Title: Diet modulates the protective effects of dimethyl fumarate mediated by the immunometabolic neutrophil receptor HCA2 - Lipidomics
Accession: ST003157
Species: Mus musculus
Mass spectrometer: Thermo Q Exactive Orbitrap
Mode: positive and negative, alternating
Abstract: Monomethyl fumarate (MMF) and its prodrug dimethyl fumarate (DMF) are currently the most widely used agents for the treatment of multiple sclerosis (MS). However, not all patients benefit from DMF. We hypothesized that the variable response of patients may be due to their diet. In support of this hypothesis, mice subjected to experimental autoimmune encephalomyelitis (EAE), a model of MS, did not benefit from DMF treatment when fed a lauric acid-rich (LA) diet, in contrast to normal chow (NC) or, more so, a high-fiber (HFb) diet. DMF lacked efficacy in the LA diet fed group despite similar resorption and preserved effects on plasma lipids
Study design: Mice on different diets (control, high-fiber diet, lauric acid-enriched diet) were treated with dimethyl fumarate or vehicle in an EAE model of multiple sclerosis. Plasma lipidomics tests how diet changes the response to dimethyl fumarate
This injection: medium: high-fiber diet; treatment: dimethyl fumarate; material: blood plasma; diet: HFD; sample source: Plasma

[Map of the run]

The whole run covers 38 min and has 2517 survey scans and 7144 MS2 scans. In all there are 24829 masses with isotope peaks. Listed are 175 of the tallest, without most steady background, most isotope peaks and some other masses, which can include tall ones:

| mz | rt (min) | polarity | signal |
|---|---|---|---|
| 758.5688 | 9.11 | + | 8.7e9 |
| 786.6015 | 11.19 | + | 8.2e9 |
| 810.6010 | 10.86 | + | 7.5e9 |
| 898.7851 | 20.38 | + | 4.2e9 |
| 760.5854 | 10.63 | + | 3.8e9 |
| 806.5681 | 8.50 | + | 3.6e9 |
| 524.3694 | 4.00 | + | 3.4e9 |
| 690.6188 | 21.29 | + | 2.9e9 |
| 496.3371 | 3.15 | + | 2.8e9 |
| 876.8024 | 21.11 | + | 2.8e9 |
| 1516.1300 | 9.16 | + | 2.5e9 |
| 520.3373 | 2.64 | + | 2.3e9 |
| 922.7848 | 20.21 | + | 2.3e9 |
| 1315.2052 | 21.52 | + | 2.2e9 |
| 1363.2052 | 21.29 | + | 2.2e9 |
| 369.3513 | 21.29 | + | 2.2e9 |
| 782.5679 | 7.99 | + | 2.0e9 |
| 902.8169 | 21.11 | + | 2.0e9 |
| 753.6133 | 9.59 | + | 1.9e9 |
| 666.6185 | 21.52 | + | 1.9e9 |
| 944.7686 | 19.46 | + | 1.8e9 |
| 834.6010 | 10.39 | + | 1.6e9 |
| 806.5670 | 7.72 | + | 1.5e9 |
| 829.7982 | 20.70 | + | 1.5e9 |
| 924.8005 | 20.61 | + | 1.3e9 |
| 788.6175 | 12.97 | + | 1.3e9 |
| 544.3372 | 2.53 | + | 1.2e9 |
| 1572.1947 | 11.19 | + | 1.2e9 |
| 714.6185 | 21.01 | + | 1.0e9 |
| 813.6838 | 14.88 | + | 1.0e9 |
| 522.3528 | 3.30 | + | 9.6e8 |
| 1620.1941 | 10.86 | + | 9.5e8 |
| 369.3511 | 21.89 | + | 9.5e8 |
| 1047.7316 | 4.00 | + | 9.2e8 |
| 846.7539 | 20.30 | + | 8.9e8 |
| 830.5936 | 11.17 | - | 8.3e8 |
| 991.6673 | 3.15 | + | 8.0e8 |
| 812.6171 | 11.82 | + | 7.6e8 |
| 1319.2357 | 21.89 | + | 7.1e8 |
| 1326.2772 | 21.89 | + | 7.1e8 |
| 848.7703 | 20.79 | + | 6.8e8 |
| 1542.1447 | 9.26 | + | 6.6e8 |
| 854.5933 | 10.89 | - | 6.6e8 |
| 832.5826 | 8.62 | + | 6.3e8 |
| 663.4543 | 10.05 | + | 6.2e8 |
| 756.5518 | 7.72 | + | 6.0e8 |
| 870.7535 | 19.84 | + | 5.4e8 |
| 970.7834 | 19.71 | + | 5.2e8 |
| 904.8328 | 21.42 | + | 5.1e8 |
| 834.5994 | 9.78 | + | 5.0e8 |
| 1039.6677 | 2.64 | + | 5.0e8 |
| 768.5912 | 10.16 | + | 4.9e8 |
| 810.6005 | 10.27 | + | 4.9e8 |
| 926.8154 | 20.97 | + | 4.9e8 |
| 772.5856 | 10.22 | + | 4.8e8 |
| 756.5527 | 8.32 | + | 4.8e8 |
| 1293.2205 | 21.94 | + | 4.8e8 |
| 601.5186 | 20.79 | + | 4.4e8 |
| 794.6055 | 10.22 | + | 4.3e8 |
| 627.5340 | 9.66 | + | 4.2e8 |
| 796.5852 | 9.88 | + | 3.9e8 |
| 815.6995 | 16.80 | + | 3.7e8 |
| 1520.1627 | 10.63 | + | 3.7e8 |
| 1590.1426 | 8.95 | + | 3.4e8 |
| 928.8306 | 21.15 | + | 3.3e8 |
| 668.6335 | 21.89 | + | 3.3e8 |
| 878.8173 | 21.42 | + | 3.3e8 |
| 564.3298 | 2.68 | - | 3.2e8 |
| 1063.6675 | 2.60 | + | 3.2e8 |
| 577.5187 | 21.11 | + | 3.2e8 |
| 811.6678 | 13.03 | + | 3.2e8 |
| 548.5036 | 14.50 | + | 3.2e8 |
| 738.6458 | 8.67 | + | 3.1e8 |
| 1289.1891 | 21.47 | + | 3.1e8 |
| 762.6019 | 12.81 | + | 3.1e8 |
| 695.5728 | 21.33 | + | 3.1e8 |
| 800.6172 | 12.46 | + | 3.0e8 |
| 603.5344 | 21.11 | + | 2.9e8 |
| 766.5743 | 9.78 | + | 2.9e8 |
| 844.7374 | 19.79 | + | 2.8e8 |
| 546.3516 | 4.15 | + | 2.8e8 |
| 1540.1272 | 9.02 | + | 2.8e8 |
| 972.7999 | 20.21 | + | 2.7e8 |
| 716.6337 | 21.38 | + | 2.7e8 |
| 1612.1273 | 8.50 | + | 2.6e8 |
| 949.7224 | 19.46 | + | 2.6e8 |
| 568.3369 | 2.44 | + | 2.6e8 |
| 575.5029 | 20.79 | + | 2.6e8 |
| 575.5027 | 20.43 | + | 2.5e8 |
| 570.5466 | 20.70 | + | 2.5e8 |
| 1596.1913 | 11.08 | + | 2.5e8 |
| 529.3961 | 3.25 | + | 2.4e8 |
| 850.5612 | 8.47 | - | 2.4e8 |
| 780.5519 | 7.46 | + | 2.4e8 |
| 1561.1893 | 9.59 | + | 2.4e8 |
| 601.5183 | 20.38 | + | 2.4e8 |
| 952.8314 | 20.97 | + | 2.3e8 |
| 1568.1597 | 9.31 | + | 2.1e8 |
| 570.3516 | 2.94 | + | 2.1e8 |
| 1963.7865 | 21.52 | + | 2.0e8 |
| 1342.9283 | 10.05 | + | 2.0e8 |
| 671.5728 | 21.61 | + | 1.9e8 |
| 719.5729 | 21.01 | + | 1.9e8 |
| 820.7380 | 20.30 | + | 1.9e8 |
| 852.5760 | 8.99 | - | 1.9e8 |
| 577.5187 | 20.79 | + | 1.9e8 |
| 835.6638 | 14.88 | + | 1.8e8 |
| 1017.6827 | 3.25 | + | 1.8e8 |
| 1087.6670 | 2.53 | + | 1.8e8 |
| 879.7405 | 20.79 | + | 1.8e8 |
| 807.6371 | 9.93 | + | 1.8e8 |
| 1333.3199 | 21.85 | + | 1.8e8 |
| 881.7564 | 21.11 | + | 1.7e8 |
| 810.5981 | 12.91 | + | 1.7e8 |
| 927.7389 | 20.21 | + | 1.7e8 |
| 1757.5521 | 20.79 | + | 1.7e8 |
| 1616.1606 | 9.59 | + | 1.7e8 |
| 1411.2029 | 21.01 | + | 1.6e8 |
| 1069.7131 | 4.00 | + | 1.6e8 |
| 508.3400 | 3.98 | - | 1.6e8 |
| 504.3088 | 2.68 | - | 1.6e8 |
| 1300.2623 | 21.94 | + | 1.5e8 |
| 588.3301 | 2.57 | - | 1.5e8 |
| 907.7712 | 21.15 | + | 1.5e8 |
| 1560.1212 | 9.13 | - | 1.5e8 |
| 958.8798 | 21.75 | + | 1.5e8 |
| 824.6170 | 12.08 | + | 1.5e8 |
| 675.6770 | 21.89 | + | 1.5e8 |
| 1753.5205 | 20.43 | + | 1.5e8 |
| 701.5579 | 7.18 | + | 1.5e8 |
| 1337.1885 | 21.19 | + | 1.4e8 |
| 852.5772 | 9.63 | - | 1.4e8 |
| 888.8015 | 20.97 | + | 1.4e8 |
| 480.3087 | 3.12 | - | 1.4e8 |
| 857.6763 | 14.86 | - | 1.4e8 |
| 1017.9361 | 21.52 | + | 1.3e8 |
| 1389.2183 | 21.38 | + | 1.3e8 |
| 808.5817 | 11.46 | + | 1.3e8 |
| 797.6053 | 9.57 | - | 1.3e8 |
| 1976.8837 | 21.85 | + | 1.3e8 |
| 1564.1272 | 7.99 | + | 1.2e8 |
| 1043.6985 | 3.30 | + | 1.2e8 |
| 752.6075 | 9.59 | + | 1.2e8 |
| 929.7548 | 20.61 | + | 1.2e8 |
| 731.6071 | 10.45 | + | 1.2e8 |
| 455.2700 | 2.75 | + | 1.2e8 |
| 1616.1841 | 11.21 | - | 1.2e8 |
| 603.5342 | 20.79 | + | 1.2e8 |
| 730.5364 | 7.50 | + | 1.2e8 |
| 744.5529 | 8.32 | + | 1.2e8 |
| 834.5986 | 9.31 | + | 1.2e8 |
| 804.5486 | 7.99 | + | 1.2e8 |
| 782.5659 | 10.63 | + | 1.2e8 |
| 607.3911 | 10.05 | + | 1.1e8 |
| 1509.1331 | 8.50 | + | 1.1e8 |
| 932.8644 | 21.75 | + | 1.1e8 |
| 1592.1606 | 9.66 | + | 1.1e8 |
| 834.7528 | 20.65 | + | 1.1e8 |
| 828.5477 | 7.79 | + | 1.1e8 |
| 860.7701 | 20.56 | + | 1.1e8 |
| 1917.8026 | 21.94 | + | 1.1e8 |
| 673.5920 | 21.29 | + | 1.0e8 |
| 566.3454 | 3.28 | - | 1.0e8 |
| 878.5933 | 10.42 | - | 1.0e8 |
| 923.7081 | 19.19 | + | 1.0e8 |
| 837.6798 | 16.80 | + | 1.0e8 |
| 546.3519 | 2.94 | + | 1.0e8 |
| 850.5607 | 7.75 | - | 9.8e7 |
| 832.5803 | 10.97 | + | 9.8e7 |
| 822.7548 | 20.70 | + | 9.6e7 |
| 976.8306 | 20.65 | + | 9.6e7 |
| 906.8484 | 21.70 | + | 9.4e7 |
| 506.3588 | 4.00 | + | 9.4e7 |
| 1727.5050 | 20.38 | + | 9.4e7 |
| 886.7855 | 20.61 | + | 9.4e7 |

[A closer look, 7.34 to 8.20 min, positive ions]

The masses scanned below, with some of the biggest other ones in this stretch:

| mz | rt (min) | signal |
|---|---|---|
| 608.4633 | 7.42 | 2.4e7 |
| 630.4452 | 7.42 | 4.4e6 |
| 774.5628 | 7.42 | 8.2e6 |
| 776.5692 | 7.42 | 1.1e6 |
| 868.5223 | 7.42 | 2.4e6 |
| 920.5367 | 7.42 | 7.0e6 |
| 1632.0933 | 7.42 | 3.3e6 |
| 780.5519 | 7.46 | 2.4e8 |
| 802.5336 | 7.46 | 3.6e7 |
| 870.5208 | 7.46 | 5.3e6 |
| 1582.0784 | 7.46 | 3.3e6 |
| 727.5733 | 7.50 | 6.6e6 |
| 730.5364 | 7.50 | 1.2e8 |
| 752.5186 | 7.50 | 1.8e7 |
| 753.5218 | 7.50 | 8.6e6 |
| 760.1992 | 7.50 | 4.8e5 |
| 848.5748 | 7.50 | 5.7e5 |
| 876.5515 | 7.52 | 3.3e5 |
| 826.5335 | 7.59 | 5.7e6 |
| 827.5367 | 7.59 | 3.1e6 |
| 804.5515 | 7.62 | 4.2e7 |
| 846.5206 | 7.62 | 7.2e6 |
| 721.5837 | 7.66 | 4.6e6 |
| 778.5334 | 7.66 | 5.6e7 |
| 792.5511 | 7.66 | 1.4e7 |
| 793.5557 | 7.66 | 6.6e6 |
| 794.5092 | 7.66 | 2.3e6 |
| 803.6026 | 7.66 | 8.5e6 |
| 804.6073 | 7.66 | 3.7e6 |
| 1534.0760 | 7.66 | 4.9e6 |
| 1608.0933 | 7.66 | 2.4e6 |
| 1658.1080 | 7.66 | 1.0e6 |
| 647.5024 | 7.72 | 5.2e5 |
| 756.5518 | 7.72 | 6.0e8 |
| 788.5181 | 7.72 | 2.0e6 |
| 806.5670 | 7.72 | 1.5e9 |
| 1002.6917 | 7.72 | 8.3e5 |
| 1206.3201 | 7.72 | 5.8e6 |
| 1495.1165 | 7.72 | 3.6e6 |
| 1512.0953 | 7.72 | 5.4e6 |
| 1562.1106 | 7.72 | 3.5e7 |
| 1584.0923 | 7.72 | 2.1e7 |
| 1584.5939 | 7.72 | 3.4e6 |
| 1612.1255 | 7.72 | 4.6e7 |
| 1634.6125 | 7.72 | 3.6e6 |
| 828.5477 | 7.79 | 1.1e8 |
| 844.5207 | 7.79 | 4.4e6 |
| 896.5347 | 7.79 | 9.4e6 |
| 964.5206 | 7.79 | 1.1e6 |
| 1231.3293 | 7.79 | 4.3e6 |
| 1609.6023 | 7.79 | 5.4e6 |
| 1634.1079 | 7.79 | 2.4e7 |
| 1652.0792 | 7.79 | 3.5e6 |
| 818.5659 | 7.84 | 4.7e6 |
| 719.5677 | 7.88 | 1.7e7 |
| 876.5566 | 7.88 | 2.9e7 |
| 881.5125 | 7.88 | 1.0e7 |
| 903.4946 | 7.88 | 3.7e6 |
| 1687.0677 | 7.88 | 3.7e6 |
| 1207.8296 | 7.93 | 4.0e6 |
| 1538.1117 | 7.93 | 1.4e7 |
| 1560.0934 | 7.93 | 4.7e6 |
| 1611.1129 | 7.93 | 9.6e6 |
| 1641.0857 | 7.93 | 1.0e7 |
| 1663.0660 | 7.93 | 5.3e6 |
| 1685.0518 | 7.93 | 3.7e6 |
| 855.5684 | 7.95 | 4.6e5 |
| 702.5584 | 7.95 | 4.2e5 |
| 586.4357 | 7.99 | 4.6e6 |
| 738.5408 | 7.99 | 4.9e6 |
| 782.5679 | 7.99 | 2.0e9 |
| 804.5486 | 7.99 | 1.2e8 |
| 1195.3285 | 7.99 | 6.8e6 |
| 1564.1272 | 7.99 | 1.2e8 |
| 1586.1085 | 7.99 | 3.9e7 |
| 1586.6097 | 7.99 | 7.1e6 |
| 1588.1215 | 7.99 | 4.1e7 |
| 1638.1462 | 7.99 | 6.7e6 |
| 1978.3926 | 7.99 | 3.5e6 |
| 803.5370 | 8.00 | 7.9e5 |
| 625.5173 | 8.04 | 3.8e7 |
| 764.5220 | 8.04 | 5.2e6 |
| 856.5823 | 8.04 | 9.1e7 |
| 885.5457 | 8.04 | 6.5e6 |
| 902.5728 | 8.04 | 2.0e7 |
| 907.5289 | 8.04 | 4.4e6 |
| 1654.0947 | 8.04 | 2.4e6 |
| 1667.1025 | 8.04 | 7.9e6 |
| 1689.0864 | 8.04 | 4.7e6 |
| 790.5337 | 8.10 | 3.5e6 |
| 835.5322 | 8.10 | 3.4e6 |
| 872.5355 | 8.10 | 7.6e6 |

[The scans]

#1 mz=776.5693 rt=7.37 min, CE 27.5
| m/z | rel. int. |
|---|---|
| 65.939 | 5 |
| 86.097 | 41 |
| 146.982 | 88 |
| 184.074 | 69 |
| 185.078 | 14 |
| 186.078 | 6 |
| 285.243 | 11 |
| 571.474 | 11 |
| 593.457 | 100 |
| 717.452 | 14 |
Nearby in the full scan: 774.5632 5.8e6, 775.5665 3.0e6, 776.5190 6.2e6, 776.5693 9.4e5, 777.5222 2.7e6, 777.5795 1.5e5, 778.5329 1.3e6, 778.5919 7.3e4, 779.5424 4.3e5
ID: A weak lead: PC 34:2;O, C42H80NO9P, [M+H]+. The selected precursor is its M+2 isotope peak. The spectrum may be mixed.

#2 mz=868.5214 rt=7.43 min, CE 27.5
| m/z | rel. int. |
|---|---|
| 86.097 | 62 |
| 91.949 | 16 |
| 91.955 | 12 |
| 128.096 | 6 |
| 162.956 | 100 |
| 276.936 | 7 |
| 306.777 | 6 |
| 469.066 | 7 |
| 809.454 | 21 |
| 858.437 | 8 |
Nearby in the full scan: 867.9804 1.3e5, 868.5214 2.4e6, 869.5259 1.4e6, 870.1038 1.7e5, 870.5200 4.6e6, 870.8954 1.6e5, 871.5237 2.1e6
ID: Losses from the precursor: C3H9N to 809.454. Fragments with one fitting formula: 86.097 C5H12N+.

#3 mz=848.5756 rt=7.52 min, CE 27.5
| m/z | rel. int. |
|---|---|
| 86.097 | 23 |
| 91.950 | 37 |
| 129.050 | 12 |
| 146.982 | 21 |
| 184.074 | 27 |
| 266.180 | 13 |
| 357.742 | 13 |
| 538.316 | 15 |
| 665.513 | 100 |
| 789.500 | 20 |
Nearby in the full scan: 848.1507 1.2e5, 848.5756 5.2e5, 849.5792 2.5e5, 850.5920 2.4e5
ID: Losses from the precursor: C3H9N to 789.500. Fragments with one fitting formula: 86.097 C5H12N+.

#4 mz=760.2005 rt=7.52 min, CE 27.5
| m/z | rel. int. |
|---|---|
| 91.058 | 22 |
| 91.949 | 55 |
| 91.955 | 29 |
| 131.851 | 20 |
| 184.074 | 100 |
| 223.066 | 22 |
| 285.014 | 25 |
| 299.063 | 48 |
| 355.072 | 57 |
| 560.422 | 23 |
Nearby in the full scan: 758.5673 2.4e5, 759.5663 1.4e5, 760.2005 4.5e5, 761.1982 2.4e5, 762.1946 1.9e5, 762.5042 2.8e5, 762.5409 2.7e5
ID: Reads as siloxane background ion.

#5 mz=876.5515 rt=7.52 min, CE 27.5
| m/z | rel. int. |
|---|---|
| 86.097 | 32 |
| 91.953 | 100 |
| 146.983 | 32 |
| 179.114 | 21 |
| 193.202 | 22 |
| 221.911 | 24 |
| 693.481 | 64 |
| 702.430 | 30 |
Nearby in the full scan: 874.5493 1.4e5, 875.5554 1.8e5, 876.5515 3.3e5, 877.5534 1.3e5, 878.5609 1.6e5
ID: Composition C50H80NNaO8P+; not identified further. Likely class: Glycerophospholipids. A better scan would help confirm this.
Peak formulas, by exact mass: 86.097 C5H12N+; 146.983 C2H5NaO4P+; 702.430 C41H62NNaO5P+

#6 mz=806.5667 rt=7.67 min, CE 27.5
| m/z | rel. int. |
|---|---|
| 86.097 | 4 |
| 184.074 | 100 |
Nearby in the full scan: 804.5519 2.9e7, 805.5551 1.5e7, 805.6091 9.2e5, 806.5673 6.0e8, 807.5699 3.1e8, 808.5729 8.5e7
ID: [M+H]+ of PC 38:6, C46H80NO8P.
Peak formulas, by exact mass: 184.074 C5H15NO4P+

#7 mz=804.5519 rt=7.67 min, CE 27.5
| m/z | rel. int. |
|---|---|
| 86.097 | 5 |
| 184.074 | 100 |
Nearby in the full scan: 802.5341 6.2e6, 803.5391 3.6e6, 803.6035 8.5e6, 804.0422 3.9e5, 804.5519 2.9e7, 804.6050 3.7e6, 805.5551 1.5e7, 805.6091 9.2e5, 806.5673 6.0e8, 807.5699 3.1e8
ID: Level 3: PC 38:7 | C46H78NO8P | [M+H]+.
Peak formulas, by exact mass: 86.097 C5H12N+; 184.074 C5H15NO4P+

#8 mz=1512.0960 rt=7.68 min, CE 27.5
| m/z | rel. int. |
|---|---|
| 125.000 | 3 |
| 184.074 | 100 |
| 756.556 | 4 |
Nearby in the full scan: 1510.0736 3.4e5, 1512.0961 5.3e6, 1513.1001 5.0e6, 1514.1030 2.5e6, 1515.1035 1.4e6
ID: Likely the lipid PC 34:3 (C42H78NO8P, [2M+H]+). Another ion of the same compound would help confirm this.
Peak formulas, by exact mass: 184.074 C5H15NO4P+

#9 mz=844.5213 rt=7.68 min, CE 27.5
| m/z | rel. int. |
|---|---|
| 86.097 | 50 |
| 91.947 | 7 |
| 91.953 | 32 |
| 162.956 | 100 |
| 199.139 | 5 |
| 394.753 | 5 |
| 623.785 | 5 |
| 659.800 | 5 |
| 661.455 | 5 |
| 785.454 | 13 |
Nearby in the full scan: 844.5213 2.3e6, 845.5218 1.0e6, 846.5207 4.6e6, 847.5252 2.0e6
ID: Appears at about the same time as scan 6, and together they fit one molecule, C46H80NO8P, as [M+H]+ there and [M+K]+ here. Likely the lipid PC 38:6 (C46H80NO8P, [M+K]+). Another ion of the same compound would help confirm this.
Peak formulas, by exact mass: 86.097 C5H12N+; 162.956 C2H5KO4P+; 785.454 C43H71KO8P+ loss of C3H9N

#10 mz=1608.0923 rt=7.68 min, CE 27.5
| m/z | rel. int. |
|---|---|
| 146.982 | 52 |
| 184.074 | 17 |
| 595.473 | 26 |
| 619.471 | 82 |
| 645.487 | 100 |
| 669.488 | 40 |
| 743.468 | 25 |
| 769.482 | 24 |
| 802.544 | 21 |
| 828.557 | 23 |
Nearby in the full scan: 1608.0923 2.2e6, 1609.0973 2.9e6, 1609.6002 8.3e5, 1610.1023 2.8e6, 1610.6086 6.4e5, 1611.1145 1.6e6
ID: Tentative composition C92H157N2O16P2+. Another ion of the same compound would help confirm this. Much of the strong signal is not assigned to this ion.

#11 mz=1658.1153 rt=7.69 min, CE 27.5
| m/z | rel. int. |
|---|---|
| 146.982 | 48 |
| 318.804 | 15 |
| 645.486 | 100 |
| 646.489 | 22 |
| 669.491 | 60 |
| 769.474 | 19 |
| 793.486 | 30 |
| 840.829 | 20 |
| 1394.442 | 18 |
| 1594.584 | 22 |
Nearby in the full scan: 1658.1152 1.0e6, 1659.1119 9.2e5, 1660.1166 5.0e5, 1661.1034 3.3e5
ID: Tentative composition C94H160N2NaO16P2+. Another ion of the same compound would help confirm this. Much of the strong signal is not assigned to this ion.

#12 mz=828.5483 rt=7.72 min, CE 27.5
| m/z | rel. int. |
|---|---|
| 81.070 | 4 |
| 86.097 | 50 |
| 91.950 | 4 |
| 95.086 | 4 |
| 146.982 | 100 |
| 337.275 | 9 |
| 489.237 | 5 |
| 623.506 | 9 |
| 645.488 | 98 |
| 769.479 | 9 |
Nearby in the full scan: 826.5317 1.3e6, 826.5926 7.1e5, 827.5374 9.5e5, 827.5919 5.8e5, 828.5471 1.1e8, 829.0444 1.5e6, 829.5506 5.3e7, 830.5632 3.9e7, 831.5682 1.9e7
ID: Appears at about the same time as scan 6, and together they fit one molecule, C46H80NO8P, as [M+H]+ there and [M+Na]+ here. The ion is then C46H80NNaO8P+.
Peak formulas, by exact mass: 81.070 C6H9+; 86.097 C5H12N+; 95.086 C7H11+; 146.982 C2H5NaO4P+; 489.237 C25H39NaO6P+; 769.479 C43H71NaO8P+ loss of C3H9N

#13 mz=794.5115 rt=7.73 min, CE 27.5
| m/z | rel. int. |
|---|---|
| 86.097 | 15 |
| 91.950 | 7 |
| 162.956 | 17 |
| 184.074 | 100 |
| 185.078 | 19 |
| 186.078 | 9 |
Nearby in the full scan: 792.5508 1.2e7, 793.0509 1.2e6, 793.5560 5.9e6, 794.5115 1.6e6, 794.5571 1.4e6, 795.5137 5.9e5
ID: Appears at about the same time as scan 8, and the two masses fit one molecule, C42H78NO8P, as [2M+H]+ there and [M+K]+ here. Likely the lipid PC 34:3 (C42H78NO8P, [M+K]+). Another ion of the same compound would help confirm this.
Peak formulas, by exact mass: 86.097 C5H12N+; 162.956 C2H5KO4P+

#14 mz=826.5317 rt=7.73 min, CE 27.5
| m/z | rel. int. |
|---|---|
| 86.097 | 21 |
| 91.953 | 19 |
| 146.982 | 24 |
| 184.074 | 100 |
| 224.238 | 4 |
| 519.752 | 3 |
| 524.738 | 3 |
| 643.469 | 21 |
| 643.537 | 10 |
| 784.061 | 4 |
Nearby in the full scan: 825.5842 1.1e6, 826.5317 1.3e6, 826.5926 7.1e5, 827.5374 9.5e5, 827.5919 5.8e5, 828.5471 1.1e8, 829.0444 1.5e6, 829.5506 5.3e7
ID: Comes out with scan 7, and together they fit one molecule, C46H78NO8P, as [M+H]+ there and [M+Na]+ here. That would make the ion C46H78NNaO8P+.
Peak formulas, by exact mass: 86.097 C5H12N+; 146.982 C2H5NaO4P+

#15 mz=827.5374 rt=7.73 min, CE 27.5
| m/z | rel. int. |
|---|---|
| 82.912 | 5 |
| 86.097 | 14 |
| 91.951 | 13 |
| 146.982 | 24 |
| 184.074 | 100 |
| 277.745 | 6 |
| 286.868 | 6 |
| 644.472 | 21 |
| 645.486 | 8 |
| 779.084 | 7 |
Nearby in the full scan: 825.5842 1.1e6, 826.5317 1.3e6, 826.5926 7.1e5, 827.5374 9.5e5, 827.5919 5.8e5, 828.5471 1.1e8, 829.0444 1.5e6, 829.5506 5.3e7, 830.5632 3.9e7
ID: Tentative composition C46H78NNaO8P+. The selected precursor is its M+1 isotope peak.

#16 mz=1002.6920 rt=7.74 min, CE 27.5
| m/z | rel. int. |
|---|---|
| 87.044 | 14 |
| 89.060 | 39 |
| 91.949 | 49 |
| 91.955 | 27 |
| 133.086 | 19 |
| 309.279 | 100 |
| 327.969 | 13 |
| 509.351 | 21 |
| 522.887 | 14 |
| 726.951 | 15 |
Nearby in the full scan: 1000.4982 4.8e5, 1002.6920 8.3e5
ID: Fragments with one fitting formula: 89.060 C4H9O2+, 87.044 C4H7O2+.

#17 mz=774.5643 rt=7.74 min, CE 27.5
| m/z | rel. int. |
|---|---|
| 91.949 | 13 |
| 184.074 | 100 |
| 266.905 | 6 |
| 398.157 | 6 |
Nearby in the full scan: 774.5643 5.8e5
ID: C42H81NO9P+; most likely C42H80NO9P as [M+H]+. No structure assigned.
Peak formulas, by exact mass: 184.074 C5H15NO4P+

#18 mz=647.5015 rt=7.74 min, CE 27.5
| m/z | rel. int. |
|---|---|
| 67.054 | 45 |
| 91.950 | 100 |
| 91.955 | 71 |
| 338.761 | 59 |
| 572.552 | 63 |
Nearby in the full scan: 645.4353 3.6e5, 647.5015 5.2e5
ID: Reads as inorganic or metal-containing ion.

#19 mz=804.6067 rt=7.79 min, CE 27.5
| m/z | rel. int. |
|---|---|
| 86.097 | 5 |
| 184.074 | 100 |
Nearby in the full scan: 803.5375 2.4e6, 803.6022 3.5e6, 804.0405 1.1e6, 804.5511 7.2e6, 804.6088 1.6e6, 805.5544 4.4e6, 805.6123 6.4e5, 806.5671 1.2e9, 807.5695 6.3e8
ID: C44H87NO9P+; most likely C44H86NO9P as [M+H]+. No structure assigned. Likely class: Glycerophospholipids. The spectrum may be mixed.
Peak formulas, by exact mass: 86.097 C5H12N+; 184.074 C5H15NO4P+

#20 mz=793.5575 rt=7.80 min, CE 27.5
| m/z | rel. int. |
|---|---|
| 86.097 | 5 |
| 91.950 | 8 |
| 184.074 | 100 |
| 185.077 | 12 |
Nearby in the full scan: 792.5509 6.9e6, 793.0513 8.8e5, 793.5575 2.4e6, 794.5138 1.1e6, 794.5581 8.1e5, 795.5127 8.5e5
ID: Tentative composition C45H79NO8P+.

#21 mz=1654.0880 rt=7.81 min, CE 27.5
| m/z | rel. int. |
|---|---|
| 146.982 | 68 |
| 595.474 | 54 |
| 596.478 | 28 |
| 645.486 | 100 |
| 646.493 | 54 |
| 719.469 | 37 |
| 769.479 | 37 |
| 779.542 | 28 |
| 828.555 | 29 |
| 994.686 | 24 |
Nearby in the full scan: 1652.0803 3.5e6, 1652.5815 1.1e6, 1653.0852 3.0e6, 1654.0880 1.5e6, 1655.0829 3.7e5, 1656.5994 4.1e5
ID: Tentative composition C94H156N2NaO16P2+. Another ion of the same compound would help confirm this. Much of the strong signal is not assigned to this ion.

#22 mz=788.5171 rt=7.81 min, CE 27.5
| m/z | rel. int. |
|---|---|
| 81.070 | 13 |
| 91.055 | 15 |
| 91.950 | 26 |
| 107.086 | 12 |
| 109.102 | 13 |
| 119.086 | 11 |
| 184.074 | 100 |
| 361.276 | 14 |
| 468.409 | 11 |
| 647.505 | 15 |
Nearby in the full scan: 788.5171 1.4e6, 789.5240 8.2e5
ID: Tentative composition C45H75NO8P+.
Peak formulas, by exact mass: 81.070 C6H9+; 91.055 C7H7+; 107.086 C8H11+; 109.102 C8H13+; 119.086 C9H11+; 184.074 C5H15NO4P+; 361.276 C23H37O3+; 468.409 C28H54NO4+; 647.505 C43H67O4+

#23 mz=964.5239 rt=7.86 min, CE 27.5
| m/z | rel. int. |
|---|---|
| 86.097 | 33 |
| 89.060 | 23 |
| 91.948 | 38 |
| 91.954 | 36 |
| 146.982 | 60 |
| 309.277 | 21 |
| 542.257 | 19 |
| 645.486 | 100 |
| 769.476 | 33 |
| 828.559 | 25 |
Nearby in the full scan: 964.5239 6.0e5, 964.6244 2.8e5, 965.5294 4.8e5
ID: Fragments with one fitting formula: 89.060 C4H9O2+, 86.097 C5H12N+.

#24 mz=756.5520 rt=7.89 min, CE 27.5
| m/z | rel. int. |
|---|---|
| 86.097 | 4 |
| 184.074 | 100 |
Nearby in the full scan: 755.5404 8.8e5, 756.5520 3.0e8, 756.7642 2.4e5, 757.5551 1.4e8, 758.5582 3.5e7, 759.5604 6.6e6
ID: This mass peaks at the same time as that of scan 8, and the two masses fit one molecule, C42H78NO8P, as [2M+H]+ there and [M+H]+ here. So this ion is probably C42H79NO8P+.
Peak formulas, by exact mass: 184.074 C5H15NO4P+

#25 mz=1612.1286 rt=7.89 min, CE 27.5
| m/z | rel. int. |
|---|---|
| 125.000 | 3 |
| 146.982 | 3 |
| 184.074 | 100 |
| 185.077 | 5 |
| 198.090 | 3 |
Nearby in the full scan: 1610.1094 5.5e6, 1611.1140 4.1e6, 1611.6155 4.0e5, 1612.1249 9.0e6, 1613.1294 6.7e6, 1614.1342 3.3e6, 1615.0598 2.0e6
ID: This mass peaks at the same time as that of scan 6, and the two masses fit one molecule, C46H80NO8P, as [M+H]+ there and [2M+H]+ here. Likely the lipid PC 38:6 (C46H80NO8P, [2M+H]+). Another ion of the same compound would help confirm this.
Peak formulas, by exact mass: 184.074 C5H15NO4P+

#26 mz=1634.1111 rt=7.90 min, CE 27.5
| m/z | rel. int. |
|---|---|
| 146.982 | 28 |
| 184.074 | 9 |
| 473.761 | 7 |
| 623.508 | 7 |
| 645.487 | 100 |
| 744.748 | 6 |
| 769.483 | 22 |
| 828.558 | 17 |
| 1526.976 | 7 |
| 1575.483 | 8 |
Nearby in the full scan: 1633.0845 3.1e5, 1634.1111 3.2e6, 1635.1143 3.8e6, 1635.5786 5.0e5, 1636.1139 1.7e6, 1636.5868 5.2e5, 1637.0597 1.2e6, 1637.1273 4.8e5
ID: Tentative composition C92H160N2NaO16P2+. Another ion of the same compound would help confirm this. Much of the strong signal is not assigned to this ion.

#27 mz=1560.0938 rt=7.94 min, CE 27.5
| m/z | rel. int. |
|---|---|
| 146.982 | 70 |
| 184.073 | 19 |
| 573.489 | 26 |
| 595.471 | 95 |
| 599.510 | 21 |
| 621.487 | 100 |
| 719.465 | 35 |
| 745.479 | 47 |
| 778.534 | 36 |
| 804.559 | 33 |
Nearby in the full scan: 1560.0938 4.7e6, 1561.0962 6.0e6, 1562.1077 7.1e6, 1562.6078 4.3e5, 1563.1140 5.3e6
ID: Tentative composition C88H157N2O16P2+. Another ion of the same compound would help confirm this. Much of the strong signal is not assigned to this ion.

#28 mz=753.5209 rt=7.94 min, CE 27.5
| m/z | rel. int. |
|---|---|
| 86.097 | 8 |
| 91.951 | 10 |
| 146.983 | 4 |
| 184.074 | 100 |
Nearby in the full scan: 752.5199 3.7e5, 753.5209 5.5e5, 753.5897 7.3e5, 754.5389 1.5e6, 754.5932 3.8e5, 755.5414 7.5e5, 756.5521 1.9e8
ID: Composition C40H76NNaO8P+; not identified further. Likely class: Glycerophospholipids. The selected precursor is its M+1 isotope peak. The spectrum may be mixed.

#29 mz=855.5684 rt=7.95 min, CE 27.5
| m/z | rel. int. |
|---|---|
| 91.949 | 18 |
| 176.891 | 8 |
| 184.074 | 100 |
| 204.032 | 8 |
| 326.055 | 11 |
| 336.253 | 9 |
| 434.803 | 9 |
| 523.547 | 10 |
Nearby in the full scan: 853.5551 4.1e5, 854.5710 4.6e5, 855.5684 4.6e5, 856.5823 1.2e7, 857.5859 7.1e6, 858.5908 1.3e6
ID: Tentative composition C48H82NNaO8P+. The selected precursor is its M+1 isotope peak.

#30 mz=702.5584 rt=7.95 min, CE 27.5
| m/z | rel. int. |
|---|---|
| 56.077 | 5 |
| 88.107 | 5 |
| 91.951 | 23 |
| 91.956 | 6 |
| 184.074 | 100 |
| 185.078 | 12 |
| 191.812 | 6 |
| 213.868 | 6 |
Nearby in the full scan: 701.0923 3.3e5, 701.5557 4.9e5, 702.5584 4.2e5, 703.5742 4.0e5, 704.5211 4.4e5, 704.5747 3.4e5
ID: A weak lead: SM 34:2;O2, C39H77N2O6P, [M+H]+. The selected precursor is its M+1 isotope peak.

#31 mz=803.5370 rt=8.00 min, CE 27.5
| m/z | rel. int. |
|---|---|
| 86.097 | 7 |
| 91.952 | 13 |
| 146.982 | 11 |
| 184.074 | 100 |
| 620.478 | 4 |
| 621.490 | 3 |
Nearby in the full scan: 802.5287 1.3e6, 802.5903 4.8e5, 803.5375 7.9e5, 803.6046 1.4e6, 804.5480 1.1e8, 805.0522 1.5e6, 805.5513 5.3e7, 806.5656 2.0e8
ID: Tentative composition C44H78NNaO8P+. Likely class: Glycerophospholipids. The selected precursor is its M+1 isotope peak. The spectrum may be mixed.

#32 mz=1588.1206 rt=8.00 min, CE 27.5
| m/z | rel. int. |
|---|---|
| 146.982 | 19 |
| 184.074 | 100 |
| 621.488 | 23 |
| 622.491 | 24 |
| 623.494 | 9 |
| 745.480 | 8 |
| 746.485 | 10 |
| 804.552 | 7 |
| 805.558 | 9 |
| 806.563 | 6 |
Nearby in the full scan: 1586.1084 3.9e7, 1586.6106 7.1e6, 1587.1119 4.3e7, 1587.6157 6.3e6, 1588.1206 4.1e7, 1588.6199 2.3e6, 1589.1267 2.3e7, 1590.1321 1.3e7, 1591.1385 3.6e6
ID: Tentative composition C90H161N2O16P2+. Another ion of the same compound would help confirm this.
Peak formulas, by exact mass: 184.074 C5H15NO4P+

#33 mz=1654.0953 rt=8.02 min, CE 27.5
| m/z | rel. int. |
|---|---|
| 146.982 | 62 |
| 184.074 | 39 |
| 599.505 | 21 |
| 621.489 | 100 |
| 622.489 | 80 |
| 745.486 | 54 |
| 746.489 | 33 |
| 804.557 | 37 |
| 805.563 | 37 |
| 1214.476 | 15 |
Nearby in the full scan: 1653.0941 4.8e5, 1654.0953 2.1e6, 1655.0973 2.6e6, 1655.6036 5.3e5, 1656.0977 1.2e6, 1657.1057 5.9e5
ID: Tentative composition C94H156N2NaO16P2+. Another ion of the same compound would help confirm this. Much of the strong signal is not assigned to this ion.

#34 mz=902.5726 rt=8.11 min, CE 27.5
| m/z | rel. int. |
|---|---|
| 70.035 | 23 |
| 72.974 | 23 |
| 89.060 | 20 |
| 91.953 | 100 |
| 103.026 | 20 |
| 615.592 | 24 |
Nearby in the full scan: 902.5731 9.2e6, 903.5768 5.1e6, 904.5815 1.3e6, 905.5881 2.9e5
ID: Tentative composition C47H85NO13P+. Another ion of the same compound would help confirm this. Much of the strong signal is not assigned to this ion.

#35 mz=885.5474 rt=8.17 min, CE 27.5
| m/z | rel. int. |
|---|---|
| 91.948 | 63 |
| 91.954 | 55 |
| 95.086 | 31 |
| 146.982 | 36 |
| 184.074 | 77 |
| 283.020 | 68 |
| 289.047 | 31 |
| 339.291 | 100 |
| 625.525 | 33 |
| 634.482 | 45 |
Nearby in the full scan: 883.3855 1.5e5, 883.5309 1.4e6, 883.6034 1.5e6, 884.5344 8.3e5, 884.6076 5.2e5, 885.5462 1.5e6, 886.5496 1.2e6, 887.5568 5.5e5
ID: Fragments with one fitting formula: 95.086 C7H11+.

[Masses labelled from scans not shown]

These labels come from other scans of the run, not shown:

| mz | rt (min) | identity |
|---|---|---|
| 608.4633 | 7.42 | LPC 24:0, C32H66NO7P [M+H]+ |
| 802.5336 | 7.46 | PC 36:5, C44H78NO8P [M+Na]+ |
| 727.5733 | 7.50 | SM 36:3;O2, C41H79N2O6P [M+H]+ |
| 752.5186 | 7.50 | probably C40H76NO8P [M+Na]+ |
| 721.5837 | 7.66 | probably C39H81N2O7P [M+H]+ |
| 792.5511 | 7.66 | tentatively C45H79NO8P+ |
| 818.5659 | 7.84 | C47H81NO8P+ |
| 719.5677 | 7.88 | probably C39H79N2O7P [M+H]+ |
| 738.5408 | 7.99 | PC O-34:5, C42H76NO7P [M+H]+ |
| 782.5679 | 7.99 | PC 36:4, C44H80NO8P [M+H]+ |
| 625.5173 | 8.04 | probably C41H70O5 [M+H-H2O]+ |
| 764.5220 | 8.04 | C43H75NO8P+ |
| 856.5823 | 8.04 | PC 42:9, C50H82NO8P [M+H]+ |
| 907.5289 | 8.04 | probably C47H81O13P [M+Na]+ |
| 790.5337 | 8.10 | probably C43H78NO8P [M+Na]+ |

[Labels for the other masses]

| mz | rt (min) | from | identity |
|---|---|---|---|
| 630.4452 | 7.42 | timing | probably [M+Na]+ of the molecule that gives 608.4633 (LPC 24:0) |
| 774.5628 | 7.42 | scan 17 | probably C42H80NO9P [M+H]+ |
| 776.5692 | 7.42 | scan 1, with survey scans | probably an isotope peak of 774.5628 |
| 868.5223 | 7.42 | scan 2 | unlabelled |
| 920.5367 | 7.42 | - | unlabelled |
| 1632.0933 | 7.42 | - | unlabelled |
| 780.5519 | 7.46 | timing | probably [M+H]+ of the molecule that gives 802.5336 (PC 36:5) |
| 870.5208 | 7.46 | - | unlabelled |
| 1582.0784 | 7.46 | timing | probably [2M+Na]+ of the molecule that gives 802.5336 (PC 36:5) |
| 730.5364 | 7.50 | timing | probably [M+H]+ of the molecule that gives 752.5186 (C40H76NO8P) |
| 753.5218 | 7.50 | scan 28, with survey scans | probably an isotope peak of 752.5186 |
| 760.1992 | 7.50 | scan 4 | probably a siloxane background ion |
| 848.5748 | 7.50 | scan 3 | unlabelled |
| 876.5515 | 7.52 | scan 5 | probably C50H80NNaO8P+ |
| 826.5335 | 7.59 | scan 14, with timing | probably [M+Na]+ of the molecule that gives 804.5515 (PC 38:7) |
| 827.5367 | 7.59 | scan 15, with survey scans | probably an isotope peak of 826.5335 |
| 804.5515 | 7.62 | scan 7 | PC 38:7, C46H78NO8P [M+H]+ |
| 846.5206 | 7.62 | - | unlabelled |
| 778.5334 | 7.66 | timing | probably [M+Na]+ of the molecule that gives 794.5092 (likely PC 34:3) |
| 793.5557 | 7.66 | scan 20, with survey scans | probably an isotope peak of 792.5511 |
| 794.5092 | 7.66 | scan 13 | likely PC 34:3, C42H78NO8P [M+K]+ |
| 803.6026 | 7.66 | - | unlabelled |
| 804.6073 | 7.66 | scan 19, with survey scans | probably an isotope peak of 803.6026, and not the ion that its scan alone suggests |
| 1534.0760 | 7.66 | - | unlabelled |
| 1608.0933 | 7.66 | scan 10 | tentatively C92H157N2O16P2+ (the spectrum may be mixed) |
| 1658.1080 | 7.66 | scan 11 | tentatively C94H160N2NaO16P2+ (the spectrum may be mixed) |
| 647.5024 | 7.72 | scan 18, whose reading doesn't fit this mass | unlabelled |
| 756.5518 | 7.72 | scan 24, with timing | probably [M+H]+ of the molecule that gives 794.5092 (likely PC 34:3) |
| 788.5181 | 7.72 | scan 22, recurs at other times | tentatively C45H75NO8P+ (perhaps background, or a peak's tail) |
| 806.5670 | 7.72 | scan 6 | PC 38:6, C46H80NO8P [M+H]+ |
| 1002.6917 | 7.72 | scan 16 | unlabelled |
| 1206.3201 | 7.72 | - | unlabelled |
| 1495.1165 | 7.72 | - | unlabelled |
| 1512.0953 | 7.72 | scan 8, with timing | probably [2M+H]+ of the molecule that gives 794.5092 (likely PC 34:3) |
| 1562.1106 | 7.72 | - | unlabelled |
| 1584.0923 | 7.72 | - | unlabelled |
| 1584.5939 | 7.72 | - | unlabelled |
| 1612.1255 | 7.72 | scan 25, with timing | probably [2M+H]+ of the molecule that gives 806.5670 (PC 38:6) |
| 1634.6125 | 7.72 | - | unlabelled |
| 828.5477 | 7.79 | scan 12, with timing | probably [M+Na]+ of the molecule that gives 806.5670 (PC 38:6) |
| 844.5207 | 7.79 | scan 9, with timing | probably [M+K]+ of the molecule that gives 806.5670 (PC 38:6) |
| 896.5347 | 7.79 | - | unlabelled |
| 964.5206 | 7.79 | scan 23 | unlabelled |
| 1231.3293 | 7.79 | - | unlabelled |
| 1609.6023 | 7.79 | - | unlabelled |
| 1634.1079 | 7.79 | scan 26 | tentatively C92H160N2NaO16P2+ (the spectrum may be mixed) |
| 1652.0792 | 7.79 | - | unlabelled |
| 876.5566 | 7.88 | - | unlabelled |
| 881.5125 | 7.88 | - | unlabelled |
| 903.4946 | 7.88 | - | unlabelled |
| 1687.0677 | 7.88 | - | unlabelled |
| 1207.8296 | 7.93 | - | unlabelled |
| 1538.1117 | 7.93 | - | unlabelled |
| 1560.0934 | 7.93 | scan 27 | tentatively C88H157N2O16P2+ (the spectrum may be mixed) |
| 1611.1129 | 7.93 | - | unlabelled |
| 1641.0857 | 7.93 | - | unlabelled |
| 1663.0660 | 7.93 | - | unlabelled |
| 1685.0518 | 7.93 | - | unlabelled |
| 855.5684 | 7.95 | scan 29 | perhaps an isotope peak of C48H82NNaO8P+ |
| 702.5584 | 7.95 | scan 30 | perhaps an isotope peak of C39H78N2O6P+ |
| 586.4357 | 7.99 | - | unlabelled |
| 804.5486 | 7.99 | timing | probably [M+Na]+ of the molecule that gives 782.5679 (PC 36:4) |
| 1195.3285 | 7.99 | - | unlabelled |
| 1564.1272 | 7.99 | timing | probably [2M+H]+ of the molecule that gives 782.5679 (PC 36:4) |
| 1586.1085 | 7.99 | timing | probably [2M+Na]+ of the molecule that gives 782.5679 (PC 36:4) |
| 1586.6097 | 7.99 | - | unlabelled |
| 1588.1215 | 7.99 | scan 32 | tentatively C90H161N2O16P2+ |
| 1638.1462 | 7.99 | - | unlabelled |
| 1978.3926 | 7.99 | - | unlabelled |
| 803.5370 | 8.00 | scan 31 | perhaps an isotope peak of C44H78NNaO8P+ |
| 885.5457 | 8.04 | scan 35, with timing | probably [M+H]+ of the molecule that gives 907.5289 (C47H81O13P) |
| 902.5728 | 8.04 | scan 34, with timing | probably [M+NH4]+ of the molecule that gives 907.5289 (C47H81O13P) |
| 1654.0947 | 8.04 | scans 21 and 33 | tentatively C94H156N2NaO16P2+ (the spectrum may be mixed) |
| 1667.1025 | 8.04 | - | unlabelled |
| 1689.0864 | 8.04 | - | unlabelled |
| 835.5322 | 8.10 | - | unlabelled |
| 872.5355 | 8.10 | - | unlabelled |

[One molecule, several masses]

- At 7.42 min, 2 masses probably come from one molecule, LPC 24:0 (C32H66NO7P): 608.4633 [M+H]+ and 630.4452 [M+Na]+.
- At 7.46 min, 3 masses probably come from one molecule, PC 36:5 (C44H78NO8P): 802.5336 [M+Na]+, 780.5519 [M+H]+ and 1582.0784 [2M+Na]+.
- At 7.50 min, 2 masses probably come from one molecule, C40H76NO8P: 752.5186 [M+Na]+ and 730.5364 [M+H]+.
- At 7.62 min, 2 masses probably come from one molecule, PC 38:7 (C46H78NO8P): 804.5515 [M+H]+ and 826.5335 [M+Na]+.
- At 7.66 min, 4 masses probably come from one molecule, likely PC 34:3 (C42H78NO8P): 794.5092 [M+K]+, 756.5518 [M+H]+, 778.5334 [M+Na]+ and 1512.0953 [2M+H]+.
- At 7.72 min, 4 masses probably come from one molecule, PC 38:6 (C46H80NO8P): 806.5670 [M+H]+, 828.5477 [M+Na]+, 844.5207 [M+K]+ and 1612.1255 [2M+H]+.
- At 7.99 min, 4 masses probably come from one molecule, PC 36:4 (C44H80NO8P): 782.5679 [M+H]+, 804.5486 [M+Na]+, 1564.1272 [2M+H]+ and 1586.1085 [2M+Na]+.
- At 8.04 min, 3 masses probably come from one molecule, C47H81O13P: 907.5289 [M+Na]+, 885.5457 [M+H]+ and 902.5728 [M+NH4]+.